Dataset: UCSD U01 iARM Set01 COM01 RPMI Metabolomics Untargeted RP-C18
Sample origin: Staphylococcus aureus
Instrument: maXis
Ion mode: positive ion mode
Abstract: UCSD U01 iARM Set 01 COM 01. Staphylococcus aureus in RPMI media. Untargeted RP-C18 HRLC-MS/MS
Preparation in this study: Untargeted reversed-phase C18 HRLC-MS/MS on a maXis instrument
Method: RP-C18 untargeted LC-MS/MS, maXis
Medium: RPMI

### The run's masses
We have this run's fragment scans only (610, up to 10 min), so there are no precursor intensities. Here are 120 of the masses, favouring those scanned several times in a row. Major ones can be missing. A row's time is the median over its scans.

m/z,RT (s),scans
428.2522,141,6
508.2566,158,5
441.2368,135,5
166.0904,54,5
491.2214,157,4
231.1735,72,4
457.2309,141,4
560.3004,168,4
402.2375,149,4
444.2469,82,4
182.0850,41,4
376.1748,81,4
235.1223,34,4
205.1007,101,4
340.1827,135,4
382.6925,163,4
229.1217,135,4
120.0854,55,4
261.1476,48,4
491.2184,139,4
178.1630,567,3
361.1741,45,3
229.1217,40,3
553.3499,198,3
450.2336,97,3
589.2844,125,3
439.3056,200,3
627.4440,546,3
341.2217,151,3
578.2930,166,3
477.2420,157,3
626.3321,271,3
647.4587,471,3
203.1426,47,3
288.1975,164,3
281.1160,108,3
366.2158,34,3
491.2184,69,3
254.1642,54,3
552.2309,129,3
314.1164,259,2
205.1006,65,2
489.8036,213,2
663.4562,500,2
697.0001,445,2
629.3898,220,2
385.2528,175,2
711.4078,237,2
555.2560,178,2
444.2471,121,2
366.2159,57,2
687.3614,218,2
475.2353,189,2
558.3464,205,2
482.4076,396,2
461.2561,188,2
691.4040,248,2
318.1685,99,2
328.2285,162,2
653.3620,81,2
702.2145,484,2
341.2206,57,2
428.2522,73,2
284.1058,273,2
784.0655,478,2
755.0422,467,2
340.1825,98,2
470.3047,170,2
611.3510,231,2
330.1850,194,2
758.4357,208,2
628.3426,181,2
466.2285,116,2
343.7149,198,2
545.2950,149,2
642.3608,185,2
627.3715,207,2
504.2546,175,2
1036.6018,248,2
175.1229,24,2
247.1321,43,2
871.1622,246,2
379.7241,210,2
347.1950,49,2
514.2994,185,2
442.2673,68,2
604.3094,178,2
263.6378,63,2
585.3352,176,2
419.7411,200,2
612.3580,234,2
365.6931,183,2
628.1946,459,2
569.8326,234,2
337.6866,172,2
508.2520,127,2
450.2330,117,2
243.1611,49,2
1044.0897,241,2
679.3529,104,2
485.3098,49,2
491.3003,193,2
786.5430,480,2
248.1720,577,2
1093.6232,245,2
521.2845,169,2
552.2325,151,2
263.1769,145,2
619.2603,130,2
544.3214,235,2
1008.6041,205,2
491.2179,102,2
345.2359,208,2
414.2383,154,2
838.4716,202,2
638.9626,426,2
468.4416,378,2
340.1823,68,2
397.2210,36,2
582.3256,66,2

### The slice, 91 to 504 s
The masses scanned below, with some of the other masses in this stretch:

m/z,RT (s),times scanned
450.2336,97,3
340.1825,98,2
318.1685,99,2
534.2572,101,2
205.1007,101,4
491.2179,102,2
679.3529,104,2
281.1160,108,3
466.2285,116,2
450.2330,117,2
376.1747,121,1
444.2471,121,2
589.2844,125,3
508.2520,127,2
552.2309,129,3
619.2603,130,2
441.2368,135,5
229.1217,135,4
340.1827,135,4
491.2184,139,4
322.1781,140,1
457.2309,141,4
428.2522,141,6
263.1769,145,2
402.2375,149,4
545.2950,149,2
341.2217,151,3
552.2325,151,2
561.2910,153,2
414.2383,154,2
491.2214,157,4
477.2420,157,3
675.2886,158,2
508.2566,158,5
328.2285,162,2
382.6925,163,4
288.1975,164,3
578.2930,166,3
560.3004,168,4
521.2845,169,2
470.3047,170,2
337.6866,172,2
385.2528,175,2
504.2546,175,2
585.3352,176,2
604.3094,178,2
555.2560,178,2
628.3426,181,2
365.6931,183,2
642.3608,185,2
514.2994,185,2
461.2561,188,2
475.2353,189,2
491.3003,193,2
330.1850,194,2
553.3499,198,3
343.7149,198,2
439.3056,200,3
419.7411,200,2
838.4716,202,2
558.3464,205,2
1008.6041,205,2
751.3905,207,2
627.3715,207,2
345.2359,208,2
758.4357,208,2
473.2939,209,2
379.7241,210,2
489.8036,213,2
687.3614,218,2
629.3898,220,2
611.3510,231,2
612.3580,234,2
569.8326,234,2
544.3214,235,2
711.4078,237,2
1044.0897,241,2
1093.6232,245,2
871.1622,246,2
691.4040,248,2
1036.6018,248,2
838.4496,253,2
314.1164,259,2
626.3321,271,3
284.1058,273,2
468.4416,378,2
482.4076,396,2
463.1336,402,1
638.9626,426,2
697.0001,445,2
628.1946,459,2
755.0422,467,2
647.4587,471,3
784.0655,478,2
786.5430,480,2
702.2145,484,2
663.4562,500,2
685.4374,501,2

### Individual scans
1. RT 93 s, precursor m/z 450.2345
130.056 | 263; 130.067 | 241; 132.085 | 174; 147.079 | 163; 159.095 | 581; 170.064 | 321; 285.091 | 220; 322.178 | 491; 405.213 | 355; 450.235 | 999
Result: Ion formula probably C19H33N5NaO6+. This scan alone may not settle the call. (p = 0.79).
Peak formulas, by exact mass: m/z 450.235 C19H33N5NaO6+ precursor | m/z 405.213 C18H30N4NaO5+ loss of CH3NO | m/z 322.178 C16H24N3O4+ | m/z 130.067 C9H8N+

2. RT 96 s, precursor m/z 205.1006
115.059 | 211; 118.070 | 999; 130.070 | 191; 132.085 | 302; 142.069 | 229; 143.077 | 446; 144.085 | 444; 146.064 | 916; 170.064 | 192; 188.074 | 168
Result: Likely formula C11H12N2O2 ([M+H]+, ion C11H13N2O2+). Some main peaks are unassigned, so the spectrum may be mixed.

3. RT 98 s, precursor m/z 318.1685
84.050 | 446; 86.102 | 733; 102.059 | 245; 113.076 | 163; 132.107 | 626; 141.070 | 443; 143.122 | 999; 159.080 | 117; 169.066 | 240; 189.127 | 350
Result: Ion formula probably C13H24N3O6+. The call may need more than this one scan. Some main peaks are unassigned, so the spectrum may be mixed.

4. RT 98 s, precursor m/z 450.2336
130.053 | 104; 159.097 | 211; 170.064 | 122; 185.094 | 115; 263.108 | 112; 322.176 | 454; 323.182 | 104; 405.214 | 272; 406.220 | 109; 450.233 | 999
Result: Likely formula C19H33N5O6 ([M+Na]+, ion C19H33N5NaO6+). This scan alone may not settle the call. (p = 0.74).
Peak formulas, by exact mass: m/z 450.233 C19H33N5NaO6+ precursor | m/z 405.214 C18H30N4NaO5+ loss of CH3NO

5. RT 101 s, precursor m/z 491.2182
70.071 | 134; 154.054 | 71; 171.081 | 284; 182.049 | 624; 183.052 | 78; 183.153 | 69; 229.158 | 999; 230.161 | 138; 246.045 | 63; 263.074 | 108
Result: Likely formula C20H34N4O8S ([M+H]+, ion C20H35N4O8S+). (p = 0.92). Likely class: Polypeptides. This scan alone may not settle the call.
Peak formulas, by exact mass: m/z 246.045 C9H12NO5S+ | m/z 229.158 C16H21O+ | m/z 182.049 C5H12NO4S+ | m/z 171.081 C12H11O+ | m/z 154.054 C4H12NO3S+

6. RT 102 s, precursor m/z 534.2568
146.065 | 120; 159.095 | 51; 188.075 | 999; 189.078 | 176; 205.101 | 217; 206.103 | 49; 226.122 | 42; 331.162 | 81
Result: Likely formula C25H35N5O8 ([M+H]+, ion C25H36N5O8+).

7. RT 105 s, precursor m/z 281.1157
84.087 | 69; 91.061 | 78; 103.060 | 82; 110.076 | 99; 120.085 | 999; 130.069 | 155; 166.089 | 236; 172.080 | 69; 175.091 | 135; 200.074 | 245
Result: [M+H]+ of C13H16N2O5; probably Asp-Phe, NC(CC(=O)O)C(=O)NC(Cc1ccccc1)C(=O)O or a near isomer. Some main peaks are unassigned, so the spectrum may be mixed.

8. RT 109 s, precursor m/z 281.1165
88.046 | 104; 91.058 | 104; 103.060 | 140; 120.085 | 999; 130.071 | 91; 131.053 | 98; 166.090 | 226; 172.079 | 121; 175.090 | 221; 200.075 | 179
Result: [M+H]+ of C13H16N2O5; probably Asp-Phe, NC(CC(=O)O)C(=O)NC(Cc1ccccc1)C(=O)O or a near isomer.

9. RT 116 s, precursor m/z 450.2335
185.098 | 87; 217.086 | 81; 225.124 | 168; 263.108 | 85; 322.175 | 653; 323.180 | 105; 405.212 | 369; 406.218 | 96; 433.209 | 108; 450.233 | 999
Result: Likely formula C19H33N5O6 ([M+Na]+, ion C19H33N5NaO6+). (p = 0.80). Likely class: Polypeptides.
Peak formulas, by exact mass: m/z 450.233 C19H33N5NaO6+ precursor | m/z 433.209 C19H30N4NaO6+ loss of NH3 | m/z 405.212 C18H30N4NaO5+ loss of CH3NO | m/z 217.086 C13H13O3+ | m/z 185.098 C13H13O+

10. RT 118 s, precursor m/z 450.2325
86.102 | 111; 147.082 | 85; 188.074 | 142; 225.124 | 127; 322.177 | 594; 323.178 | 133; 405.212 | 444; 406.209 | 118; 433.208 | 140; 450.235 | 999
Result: Likely formula C19H33N5O6 ([M+Na]+, ion C19H33N5NaO6+). (p = 0.87). Likely class: Polypeptides. This scan alone may not settle the call.
Peak formulas, by exact mass: m/z 450.235 C19H33N5NaO6+ precursor | m/z 433.208 C19H30N4NaO6+ loss of NH3 | m/z 405.212 C18H30N4NaO5+ loss of CH3NO | m/z 147.082 C10H11O+
Candidates for C19H33N5O6 [M+Na]+, with the chance of each: 0.11 CC(C)CC(NC(=O)C(C)N)C(=O)N1CCCC1C(=O)NC(CCC(N)=O)C(=O)O (in silico) | 0.04 CCC(C)C(NC(=O)C(C)N)C(=O)N1CCCC1C(=O)NC(CCC(N)=O)C(=O)O (in silico) | 0.85 not listed

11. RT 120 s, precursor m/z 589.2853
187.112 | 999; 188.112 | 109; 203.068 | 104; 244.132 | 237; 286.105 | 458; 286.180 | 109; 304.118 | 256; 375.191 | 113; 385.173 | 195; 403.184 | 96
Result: Ion formula probably C24H41N6O11+. (p = 0.55).
Peak formulas, by exact mass: m/z 286.180 C18H24NO2+ | m/z 244.132 C15H18NO2+ | m/z 187.112 C13H15O+

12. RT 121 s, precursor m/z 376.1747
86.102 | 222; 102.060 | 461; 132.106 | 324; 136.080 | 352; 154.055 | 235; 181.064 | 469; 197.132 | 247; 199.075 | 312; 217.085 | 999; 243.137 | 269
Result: Ion formula probably C15H26N3O8+. The call may need more than this one scan. (p = 0.65).
Peak formulas, by exact mass: m/z 217.085 C13H13O3+ | m/z 199.075 C13H11O2+ | m/z 181.064 C13H9O+
Candidates for C15H25N3O8 [M+H]+, with the chance of each: 0.05 Leu-Asp-Glu, CC(C)CC(N)C(=O)NC(CC(=O)O)C(=O)NC(CCC(=O)O)C(=O)O | 0.05 Leu-Glu-Asp, CC(C)CC(N)C(=O)NC(CCC(=O)O)C(=O)NC(CC(=O)O)C(=O)O | 0.90 not listed

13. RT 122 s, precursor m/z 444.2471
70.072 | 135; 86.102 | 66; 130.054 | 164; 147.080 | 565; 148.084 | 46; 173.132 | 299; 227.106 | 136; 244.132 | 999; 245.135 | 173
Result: Likely formula C19H33N5O7 ([M+H]+, ion C19H34N5O7+). This scan alone may not settle the call. (p = 0.91).
Peak formulas, by exact mass: m/z 244.132 C15H18NO2+ | m/z 227.106 C15H15O2+ | m/z 173.132 C13H17+ | m/z 147.080 C10H11O+
Candidates for C19H33N5O7 [M+H]+, with the chance of each: 0.11 CCC(C)C(NC(=O)C(N)CO)C(=O)N1CCCC1C(=O)NC(CCC(N)=O)C(=O)O (in silico) | 0.06 CC(C)CC(NC(=O)C(N)CO)C(=O)N1CCCC1C(=O)NC(CCC(N)=O)C(=O)O (in silico) | 0.83 not listed

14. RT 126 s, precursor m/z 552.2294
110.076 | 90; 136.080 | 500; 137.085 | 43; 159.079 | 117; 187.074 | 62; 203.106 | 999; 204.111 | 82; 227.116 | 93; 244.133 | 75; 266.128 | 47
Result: [M+H]+ of C24H33N5O10; a weak lead is CC(NC(=O)C(N)CC(=O)O)C(=O)NC(Cc1ccc(O)cc1)C(=O)N1CCCC1C(=O)NC(CO)C(=O)O or something close to it. (p = 0.53). Likely class: Polypeptides.
Peak formulas, by exact mass: m/z 244.133 C15H18NO2+ | m/z 203.106 C13H15O2+ | m/z 187.074 C12H11O2+

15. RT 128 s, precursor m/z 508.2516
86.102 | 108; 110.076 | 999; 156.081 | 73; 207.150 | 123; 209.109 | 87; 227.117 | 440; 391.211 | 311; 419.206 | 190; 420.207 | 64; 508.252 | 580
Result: Ion formula probably C22H34N7O7+. Another ion of the same compound would help confirm this.

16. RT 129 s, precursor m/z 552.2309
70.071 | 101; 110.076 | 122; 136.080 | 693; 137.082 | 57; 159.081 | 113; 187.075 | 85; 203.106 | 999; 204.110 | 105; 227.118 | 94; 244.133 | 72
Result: [M+H]+ of C24H33N5O10; a weak lead is CC(NC(=O)C(N)CC(=O)O)C(=O)NC(Cc1ccc(O)cc1)C(=O)N1CCCC1C(=O)NC(CO)C(=O)O or something close to it. (p = 0.53).
Peak formulas, by exact mass: m/z 244.133 C15H18NO2+ | m/z 227.118 C14H15N2O+ | m/z 203.106 C13H15O2+ | m/z 187.075 C12H11O2+ | m/z 159.081 C11H11O+

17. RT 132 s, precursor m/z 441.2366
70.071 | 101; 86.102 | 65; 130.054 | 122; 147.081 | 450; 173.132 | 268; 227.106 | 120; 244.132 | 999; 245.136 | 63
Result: Likely formula C20H32N4O7 ([M+H]+, ion C20H33N4O7+). (p = 0.82).
Peak formulas, by exact mass: m/z 227.106 C15H15O2+ | m/z 173.132 C13H17+ | m/z 147.081 C10H11O+

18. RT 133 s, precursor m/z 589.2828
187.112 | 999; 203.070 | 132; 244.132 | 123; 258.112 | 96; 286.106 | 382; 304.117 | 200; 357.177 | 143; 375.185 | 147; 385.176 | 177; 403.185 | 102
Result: Ion formula probably C24H41N6O11+. (p = 0.75).
Peak formulas, by exact mass: m/z 258.112 C15H16NO3+ | m/z 203.070 C12H11O3+ | m/z 187.112 C13H15O+

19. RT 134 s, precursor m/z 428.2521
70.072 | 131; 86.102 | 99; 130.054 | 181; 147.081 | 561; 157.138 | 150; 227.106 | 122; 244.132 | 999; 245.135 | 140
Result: Ion formula probably C19H34N5O6+. (p = 0.62).
Peak formulas, by exact mass: m/z 227.106 C15H15O2+ | m/z 147.081 C10H11O+
Candidates for C19H33N5O6 [M+H]+, with the chance of each: 0.09 CCC(C)C(NC(=O)C(C)N)C(=O)N1CCCC1C(=O)NC(CCC(N)=O)C(=O)O (in silico) | 0.04 CC(C)CC(NC(=O)C(C)N)C(=O)N1CCCC1C(=O)NC(CCC(N)=O)C(=O)O (in silico) | 0.87 not listed

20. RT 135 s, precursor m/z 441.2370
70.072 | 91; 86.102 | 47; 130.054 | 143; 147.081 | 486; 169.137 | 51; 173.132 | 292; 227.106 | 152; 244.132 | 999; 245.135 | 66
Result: Likely formula C20H32N4O7 ([M+H]+, ion C20H33N4O7+). (p = 0.82).
Peak formulas, by exact mass: m/z 244.132 C15H18NO2+ | m/z 227.106 C15H15O2+ | m/z 173.132 C13H17+ | m/z 147.081 C10H11O+

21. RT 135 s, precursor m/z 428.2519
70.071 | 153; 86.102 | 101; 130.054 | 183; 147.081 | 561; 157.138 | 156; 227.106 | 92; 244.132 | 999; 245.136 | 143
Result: Ion formula probably C19H34N5O6+. (p = 0.62).
Peak formulas, by exact mass: m/z 227.106 C15H15O2+ | m/z 147.081 C10H11O+
Candidates for C19H33N5O6 [M+H]+, with the chance of each: 0.09 CCC(C)C(NC(=O)C(C)N)C(=O)N1CCCC1C(=O)NC(CCC(N)=O)C(=O)O (in silico) | 0.04 CC(C)CC(NC(=O)C(C)N)C(=O)N1CCCC1C(=O)NC(CCC(N)=O)C(=O)O (in silico) | 0.87 not listed

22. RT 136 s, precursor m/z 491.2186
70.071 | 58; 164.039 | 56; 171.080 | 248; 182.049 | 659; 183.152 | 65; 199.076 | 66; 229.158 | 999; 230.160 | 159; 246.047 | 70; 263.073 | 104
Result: Likely formula C20H34N4O8S ([M+H]+, ion C20H35N4O8S+). (p = 0.83). Likely class: Polypeptides. This scan alone may not settle the call.
Peak formulas, by exact mass: m/z 229.158 C16H21O+ | m/z 182.049 C5H12NO4S+ | m/z 171.080 C12H11O+ | m/z 164.039 C5H10NO3S+

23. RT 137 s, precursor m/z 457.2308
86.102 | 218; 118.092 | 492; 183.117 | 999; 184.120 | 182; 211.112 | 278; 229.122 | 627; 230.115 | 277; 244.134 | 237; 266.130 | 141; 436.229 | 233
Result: Ion formula probably C20H33N4O8+. The call may need more than this one scan. (p = 0.61).
Peak formulas, by exact mass: m/z 244.134 C15H18NO2+ | m/z 229.122 C15H17O2+ | m/z 211.112 C15H15O+ | m/z 183.117 C14H15+

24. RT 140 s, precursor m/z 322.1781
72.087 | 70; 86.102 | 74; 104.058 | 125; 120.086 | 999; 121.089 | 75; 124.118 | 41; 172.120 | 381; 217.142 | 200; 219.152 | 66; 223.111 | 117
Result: Ion formula probably C14H25N3NaO4+. The call may need more than this one scan.

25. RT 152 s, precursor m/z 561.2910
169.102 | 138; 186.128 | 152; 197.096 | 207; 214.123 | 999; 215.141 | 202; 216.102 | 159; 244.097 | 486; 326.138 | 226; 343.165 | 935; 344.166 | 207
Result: Likely formula C23H40N6O10 ([M+H]+, ion C23H41N6O10+). This scan alone may not settle the call. (p = 0.83).
Peak formulas, by exact mass: m/z 343.165 C14H23N4O6+ | m/z 326.138 C14H20N3O6+ | m/z 244.097 C14H14NO3+ | m/z 216.102 C13H14NO2+ | m/z 215.141 C10H19N2O3+ | m/z 214.123 C14H16NO+ | m/z 197.096 C14H13O+ | m/z 186.128 C13H16N+ | m/z 169.102 C13H13+

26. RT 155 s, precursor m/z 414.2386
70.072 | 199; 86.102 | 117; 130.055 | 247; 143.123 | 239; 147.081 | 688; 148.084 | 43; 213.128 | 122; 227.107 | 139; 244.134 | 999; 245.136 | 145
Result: Likely formula C18H31N5O6 ([M+H]+, ion C18H32N5O6+). This scan alone may not settle the call. (p = 0.92).
Peak formulas, by exact mass: m/z 244.134 C15H18NO2+ | m/z 227.107 C15H15O2+ | m/z 213.128 C15H17O+ | m/z 147.081 C10H11O+
Candidates for C18H31N5O6 [M+H]+, with the chance of each: 0.10 CCC(C)C(NC(=O)CN)C(=O)N1CCCC1C(=O)NC(CCC(N)=O)C(=O)O (in silico) | 0.04 CC(C)CC(NC(=O)CN)C(=O)N1CCCC1C(=O)NC(CCC(N)=O)C(=O)O (in silico) | 0.86 not listed

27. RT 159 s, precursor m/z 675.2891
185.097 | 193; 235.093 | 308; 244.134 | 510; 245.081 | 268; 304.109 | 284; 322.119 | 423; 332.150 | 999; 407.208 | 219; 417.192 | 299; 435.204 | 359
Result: Likely formula C27H42N6O14 ([M+H]+, ion C27H43N6O14+). (p = 0.88). Likely class: Polypeptides. This scan alone may not settle the call.
Peak formulas, by exact mass: m/z 244.134 C15H18NO2+ | m/z 185.097 C13H13O+

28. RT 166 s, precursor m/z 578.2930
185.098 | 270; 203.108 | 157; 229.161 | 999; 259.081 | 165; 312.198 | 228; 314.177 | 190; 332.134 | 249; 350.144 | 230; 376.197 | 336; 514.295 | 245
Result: Ion formula probably C24H44N5O9S+. This scan alone may not settle the call. (p = 0.62).
Peak formulas, by exact mass: m/z 350.144 C14H24NO9+ | m/z 332.134 C14H22NO8+

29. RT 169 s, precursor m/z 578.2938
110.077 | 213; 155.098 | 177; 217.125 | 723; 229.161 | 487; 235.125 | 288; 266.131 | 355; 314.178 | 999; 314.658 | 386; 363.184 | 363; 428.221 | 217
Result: Ion formula probably C24H44N5O9S+. This scan alone may not settle the call. (p = 0.59).
Peak formulas, by exact mass: m/z 217.125 C11H21O2S+

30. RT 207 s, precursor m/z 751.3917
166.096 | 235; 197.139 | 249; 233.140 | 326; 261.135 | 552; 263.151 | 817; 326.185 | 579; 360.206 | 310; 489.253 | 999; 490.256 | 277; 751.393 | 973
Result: Ranked ion formulas (unconfirmed): C40H55N4O10+, score 0.10.

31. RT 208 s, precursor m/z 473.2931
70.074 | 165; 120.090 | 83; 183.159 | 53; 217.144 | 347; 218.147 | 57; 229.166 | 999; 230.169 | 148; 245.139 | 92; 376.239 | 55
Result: Not annotated.

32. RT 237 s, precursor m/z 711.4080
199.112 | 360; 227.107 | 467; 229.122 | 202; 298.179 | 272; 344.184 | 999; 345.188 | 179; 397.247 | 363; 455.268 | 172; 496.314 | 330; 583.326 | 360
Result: Ranked ion formulas (unconfirmed): C41H59O10+, score 0.09.

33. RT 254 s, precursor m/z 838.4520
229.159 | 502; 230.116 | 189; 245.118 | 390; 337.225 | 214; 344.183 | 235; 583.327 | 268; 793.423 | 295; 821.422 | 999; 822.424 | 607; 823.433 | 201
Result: Losses from the precursor: NH3 to 821.422, CH3NO to 793.423.

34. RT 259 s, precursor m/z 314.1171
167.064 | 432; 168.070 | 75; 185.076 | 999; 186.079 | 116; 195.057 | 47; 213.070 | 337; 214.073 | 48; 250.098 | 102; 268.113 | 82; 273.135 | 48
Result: Ion formula probably C16H16N3O4+. This scan alone may not settle the call. Some main peaks are unassigned, so the spectrum may be mixed.

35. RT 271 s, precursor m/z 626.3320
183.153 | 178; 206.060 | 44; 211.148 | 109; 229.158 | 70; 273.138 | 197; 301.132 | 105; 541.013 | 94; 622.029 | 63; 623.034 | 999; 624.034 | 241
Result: Likely formula C31H43N7O7 ([M+H]+, ion C31H44N7O7+). Some main peaks are unassigned, so the spectrum may be mixed.

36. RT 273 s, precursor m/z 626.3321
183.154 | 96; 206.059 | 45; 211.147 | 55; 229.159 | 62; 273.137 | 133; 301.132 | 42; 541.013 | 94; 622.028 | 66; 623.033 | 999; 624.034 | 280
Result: Likely formula C31H43N7O7 ([M+H]+, ion C31H44N7O7+). Some main peaks are unassigned, so the spectrum may be mixed.

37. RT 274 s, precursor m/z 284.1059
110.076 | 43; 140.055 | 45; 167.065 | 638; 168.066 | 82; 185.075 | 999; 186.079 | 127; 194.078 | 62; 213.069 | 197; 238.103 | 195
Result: Ion formula probably C15H14N3O3+. This scan alone may not settle the call. Some main peaks are unassigned, so the spectrum may be mixed.

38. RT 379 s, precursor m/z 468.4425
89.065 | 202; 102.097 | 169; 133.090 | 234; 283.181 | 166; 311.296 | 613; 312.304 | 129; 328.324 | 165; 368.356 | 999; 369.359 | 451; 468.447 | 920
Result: [M+H]+ of C29H57NO3; a weak lead is CCCCCCCCCCCCCCCCCC(=O)OCCN1C(C)(C)CC(O)CC1(C)C or something close to it. (p = 0.60). Likely class: Fatty Acyls.
Peak formulas, by exact mass: m/z 468.447 C29H58NO3+ precursor | m/z 368.356 C23H46NO2+ | m/z 328.324 C20H42NO2+ | m/z 311.296 C20H39O2+

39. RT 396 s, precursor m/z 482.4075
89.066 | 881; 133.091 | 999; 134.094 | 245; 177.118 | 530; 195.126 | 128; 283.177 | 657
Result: Ion formula C25H56NO7+; adduct and structure open. This scan alone may not settle the call. Some main peaks are unassigned, so the spectrum may be mixed.

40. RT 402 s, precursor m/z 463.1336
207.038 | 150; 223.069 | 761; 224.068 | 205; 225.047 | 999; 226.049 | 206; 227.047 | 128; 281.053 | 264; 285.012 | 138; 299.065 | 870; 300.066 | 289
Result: Ranked ion formulas (unconfirmed): C16H23N4O12+, score 0.09. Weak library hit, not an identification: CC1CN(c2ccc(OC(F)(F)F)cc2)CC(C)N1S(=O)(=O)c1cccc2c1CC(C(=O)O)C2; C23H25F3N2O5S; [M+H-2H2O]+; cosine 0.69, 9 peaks.

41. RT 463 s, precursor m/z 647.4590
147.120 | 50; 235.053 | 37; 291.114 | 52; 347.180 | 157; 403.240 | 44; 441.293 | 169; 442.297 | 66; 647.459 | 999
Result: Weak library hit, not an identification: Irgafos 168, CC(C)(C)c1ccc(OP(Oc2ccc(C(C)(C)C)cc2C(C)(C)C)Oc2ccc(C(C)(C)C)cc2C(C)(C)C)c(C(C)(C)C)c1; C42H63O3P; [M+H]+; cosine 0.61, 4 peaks.

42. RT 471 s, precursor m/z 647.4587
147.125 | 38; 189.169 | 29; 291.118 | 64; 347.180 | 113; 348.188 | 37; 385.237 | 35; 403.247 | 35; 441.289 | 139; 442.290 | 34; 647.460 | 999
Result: [M+H]+ of C42H63O3P; best candidate, uncertain: Irgafos 168, CC(C)(C)c1ccc(OP(Oc2ccc(C(C)(C)C)cc2C(C)(C)C)Oc2ccc(C(C)(C)C)cc2C(C)(C)C)c(C(C)(C)C)c1. (p = 0.50). Likely class: Benzene and substituted derivatives.
Peak formulas, by exact mass: m/z 647.460 C42H64O3P+ precursor | m/z 291.118 C23H15+
Candidates for C42H63O3P [M+H]+, with the chance of each: 0.50 Irgafos 168, CC(C)(C)c1ccc(OP(Oc2ccc(C(C)(C)C)cc2C(C)(C)C)Oc2ccc(C(C)(C)C)cc2C(C)(C)C)c(C(C)(C)C)c1 | 0.05 tris(3,5-ditert-butylphenyl) phosphite, CC(C)(C)c1cc(OP(Oc2cc(C(C)(C)C)cc(C(C)(C)C)c2)Oc2cc(C(C)(C)C)cc(C(C)(C)C)c2)cc(C(C)(C)C)c1 | 0.05 tris(4-butyl-2-tert-butylphenyl) phosphite, CCCCc1ccc(OP(Oc2ccc(CCCC)cc2C(C)(C)C)Oc2ccc(CCCC)cc2C(C)(C)C)c(C(C)(C)C)c1 | 0.04 tris(2,5-ditert-butylphenyl) phosphite, CC(C)(C)c1ccc(C(C)(C)C)c(OP(Oc2cc(C(C)(C)C)ccc2C(C)(C)C)Oc2cc(C(C)(C)C)ccc2C(C)(C)C)c1 | 0.03 tris(2,6-ditert-butylphenyl) phosphite, CC(C)(C)c1cccc(C(C)(C)C)c1OP(Oc1c(C(C)(C)C)cccc1C(C)(C)C)Oc1c(C(C)(C)C)cccc1C(C)(C)C | 0.33 not listed

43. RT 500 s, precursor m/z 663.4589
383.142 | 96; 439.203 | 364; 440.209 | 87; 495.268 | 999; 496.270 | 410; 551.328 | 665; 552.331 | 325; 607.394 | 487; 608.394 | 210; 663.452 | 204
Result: Tris(2,4-di-tert-butylphenyl)phosphate, C42H63O4P, [M+H]+, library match (level 2). SMILES CC(C)(C)c1ccc(OP(=O)(Oc2ccc(C(C)(C)C)cc2C(C)(C)C)Oc2ccc(C(C)(C)C)cc2C(C)(C)C)c(C(C)(C)C)c1 No standard was run, so an isomer is possible. (Organic acids and derivatives / Organic phosphoric acids and derivatives).
Peak formulas, by exact mass: m/z 663.452 C42H64O4P+ precursor | m/z 607.394 C38H56O4P+ loss of C4H8 | m/z 551.328 C34H48O4P+ | m/z 495.268 C30H40O4P+ | m/z 439.203 C26H32O4P+ | m/z 383.142 C22H24O4P+

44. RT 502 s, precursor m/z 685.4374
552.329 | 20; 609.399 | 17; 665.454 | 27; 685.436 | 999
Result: Elutes with scan 43, and together they fit one molecule, C42H63O4P, as [M+H]+ there and [M+Na]+ here. The ion is then C42H63NaO4P+.

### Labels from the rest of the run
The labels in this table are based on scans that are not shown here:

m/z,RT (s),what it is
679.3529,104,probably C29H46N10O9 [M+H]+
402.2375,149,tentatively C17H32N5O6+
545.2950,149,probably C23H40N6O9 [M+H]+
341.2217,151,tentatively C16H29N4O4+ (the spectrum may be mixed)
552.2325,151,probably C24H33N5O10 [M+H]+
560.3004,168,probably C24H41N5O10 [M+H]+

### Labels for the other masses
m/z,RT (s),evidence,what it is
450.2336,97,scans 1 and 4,probably C19H33N5O6 [M+Na]+
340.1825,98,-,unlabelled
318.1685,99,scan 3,tentatively C13H24N3O6+ (the spectrum may be mixed)
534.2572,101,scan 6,probably C25H35N5O8 [M+H]+
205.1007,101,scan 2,probably C11H12N2O2 [M+H]+ (the spectrum may be mixed)
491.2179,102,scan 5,probably C20H34N4O8S [M+H]+
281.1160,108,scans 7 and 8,"likely Asp-Phe or an isomer, C13H16N2O5 [M+H]+ (the spectrum may be mixed)"
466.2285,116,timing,probably [M+Na]+ of the molecule that gives 444.2471 (C19H33N5O7)
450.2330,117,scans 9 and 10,probably C19H33N5O6 [M+Na]+
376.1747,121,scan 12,tentatively C15H26N3O8+
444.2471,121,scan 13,probably C19H33N5O7 [M+H]+
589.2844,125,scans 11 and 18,tentatively C24H41N6O11+
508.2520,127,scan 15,tentatively C22H34N7O7+
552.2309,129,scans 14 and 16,"tentatively CC(NC(=O)C(N)CC(=O)O)C(=O)NC(Cc1ccc(O)cc1)C(=O)N1CCCC1C(=O)NC(CO)C(=O)O or an isomer, C24H33N5O10 [M+H]+"
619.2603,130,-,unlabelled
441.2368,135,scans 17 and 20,probably C20H32N4O7 [M+H]+
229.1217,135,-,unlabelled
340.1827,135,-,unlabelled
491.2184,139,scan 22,probably C20H34N4O8S [M+H]+
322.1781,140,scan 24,tentatively C14H25N3NaO4+
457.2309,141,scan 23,tentatively C20H33N4O8+
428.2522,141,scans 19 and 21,tentatively C19H34N5O6+
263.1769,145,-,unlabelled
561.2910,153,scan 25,probably C23H40N6O10 [M+H]+
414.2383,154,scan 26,probably C18H31N5O6 [M+H]+
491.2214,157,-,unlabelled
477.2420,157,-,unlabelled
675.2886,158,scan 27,probably C27H42N6O14 [M+H]+
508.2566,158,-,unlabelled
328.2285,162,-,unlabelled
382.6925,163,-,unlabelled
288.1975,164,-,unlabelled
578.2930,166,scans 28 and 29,tentatively C24H44N5O9S+
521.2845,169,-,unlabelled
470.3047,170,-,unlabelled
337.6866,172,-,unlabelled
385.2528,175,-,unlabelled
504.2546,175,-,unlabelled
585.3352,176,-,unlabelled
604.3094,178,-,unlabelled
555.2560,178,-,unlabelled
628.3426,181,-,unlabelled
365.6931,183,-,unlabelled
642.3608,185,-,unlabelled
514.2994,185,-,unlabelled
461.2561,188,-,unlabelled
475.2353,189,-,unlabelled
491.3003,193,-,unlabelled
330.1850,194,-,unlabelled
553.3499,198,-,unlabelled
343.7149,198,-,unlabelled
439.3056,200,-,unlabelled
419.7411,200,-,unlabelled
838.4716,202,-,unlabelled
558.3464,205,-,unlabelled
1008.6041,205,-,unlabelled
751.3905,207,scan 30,unlabelled
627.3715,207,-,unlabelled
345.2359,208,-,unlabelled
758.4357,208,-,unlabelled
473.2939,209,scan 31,unlabelled
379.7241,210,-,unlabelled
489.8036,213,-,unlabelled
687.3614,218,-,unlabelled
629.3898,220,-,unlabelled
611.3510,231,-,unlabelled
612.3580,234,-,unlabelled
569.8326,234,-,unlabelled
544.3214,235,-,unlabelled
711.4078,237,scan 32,unlabelled
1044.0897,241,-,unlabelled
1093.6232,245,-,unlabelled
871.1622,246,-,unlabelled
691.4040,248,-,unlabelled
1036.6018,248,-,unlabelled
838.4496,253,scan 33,unlabelled
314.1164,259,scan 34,tentatively C16H16N3O4+ (the spectrum may be mixed)
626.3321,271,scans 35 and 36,probably C31H43N7O7 [M+H]+ (the spectrum may be mixed)
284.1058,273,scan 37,tentatively C15H14N3O3+ (the spectrum may be mixed)
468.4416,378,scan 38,"tentatively CCCCCCCCCCCCCCCCCC(=O)OCCN1C(C)(C)CC(O)CC1(C)C or an isomer, C29H57NO3 [M+H]+, usually a lab contaminant"
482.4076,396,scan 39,probably C25H56NO7+ (the spectrum may be mixed)
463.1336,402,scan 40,unlabelled
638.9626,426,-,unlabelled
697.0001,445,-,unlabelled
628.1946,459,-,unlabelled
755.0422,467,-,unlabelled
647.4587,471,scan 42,"tentatively Irgafos 168, C42H63O3P [M+H]+, usually a lab contaminant"
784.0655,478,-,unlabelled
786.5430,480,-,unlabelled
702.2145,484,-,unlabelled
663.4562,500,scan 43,"putatively Tris(2,4-di-tert-butylphenyl)phosphate, C42H63O4P [M+H]+, usually a lab contaminant"
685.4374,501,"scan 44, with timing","probably [M+Na]+ of the molecule that gives 663.4562 (putatively Tris(2,4-di-tert-butylphenyl)phosphate), usually a lab contaminant"

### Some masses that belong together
- At 121 s, 2 masses probably come from one molecule, C19H33N5O7: 444.2471 [M+H]+ and 466.2285 [M+Na]+.
- At 500 s, 2 masses probably come from one molecule, putatively Tris(2,4-di-tert-butylphenyl)phosphate (C42H63O4P), usually a lab contaminant: 663.4562 [M+H]+ and 685.4374 [M+Na]+.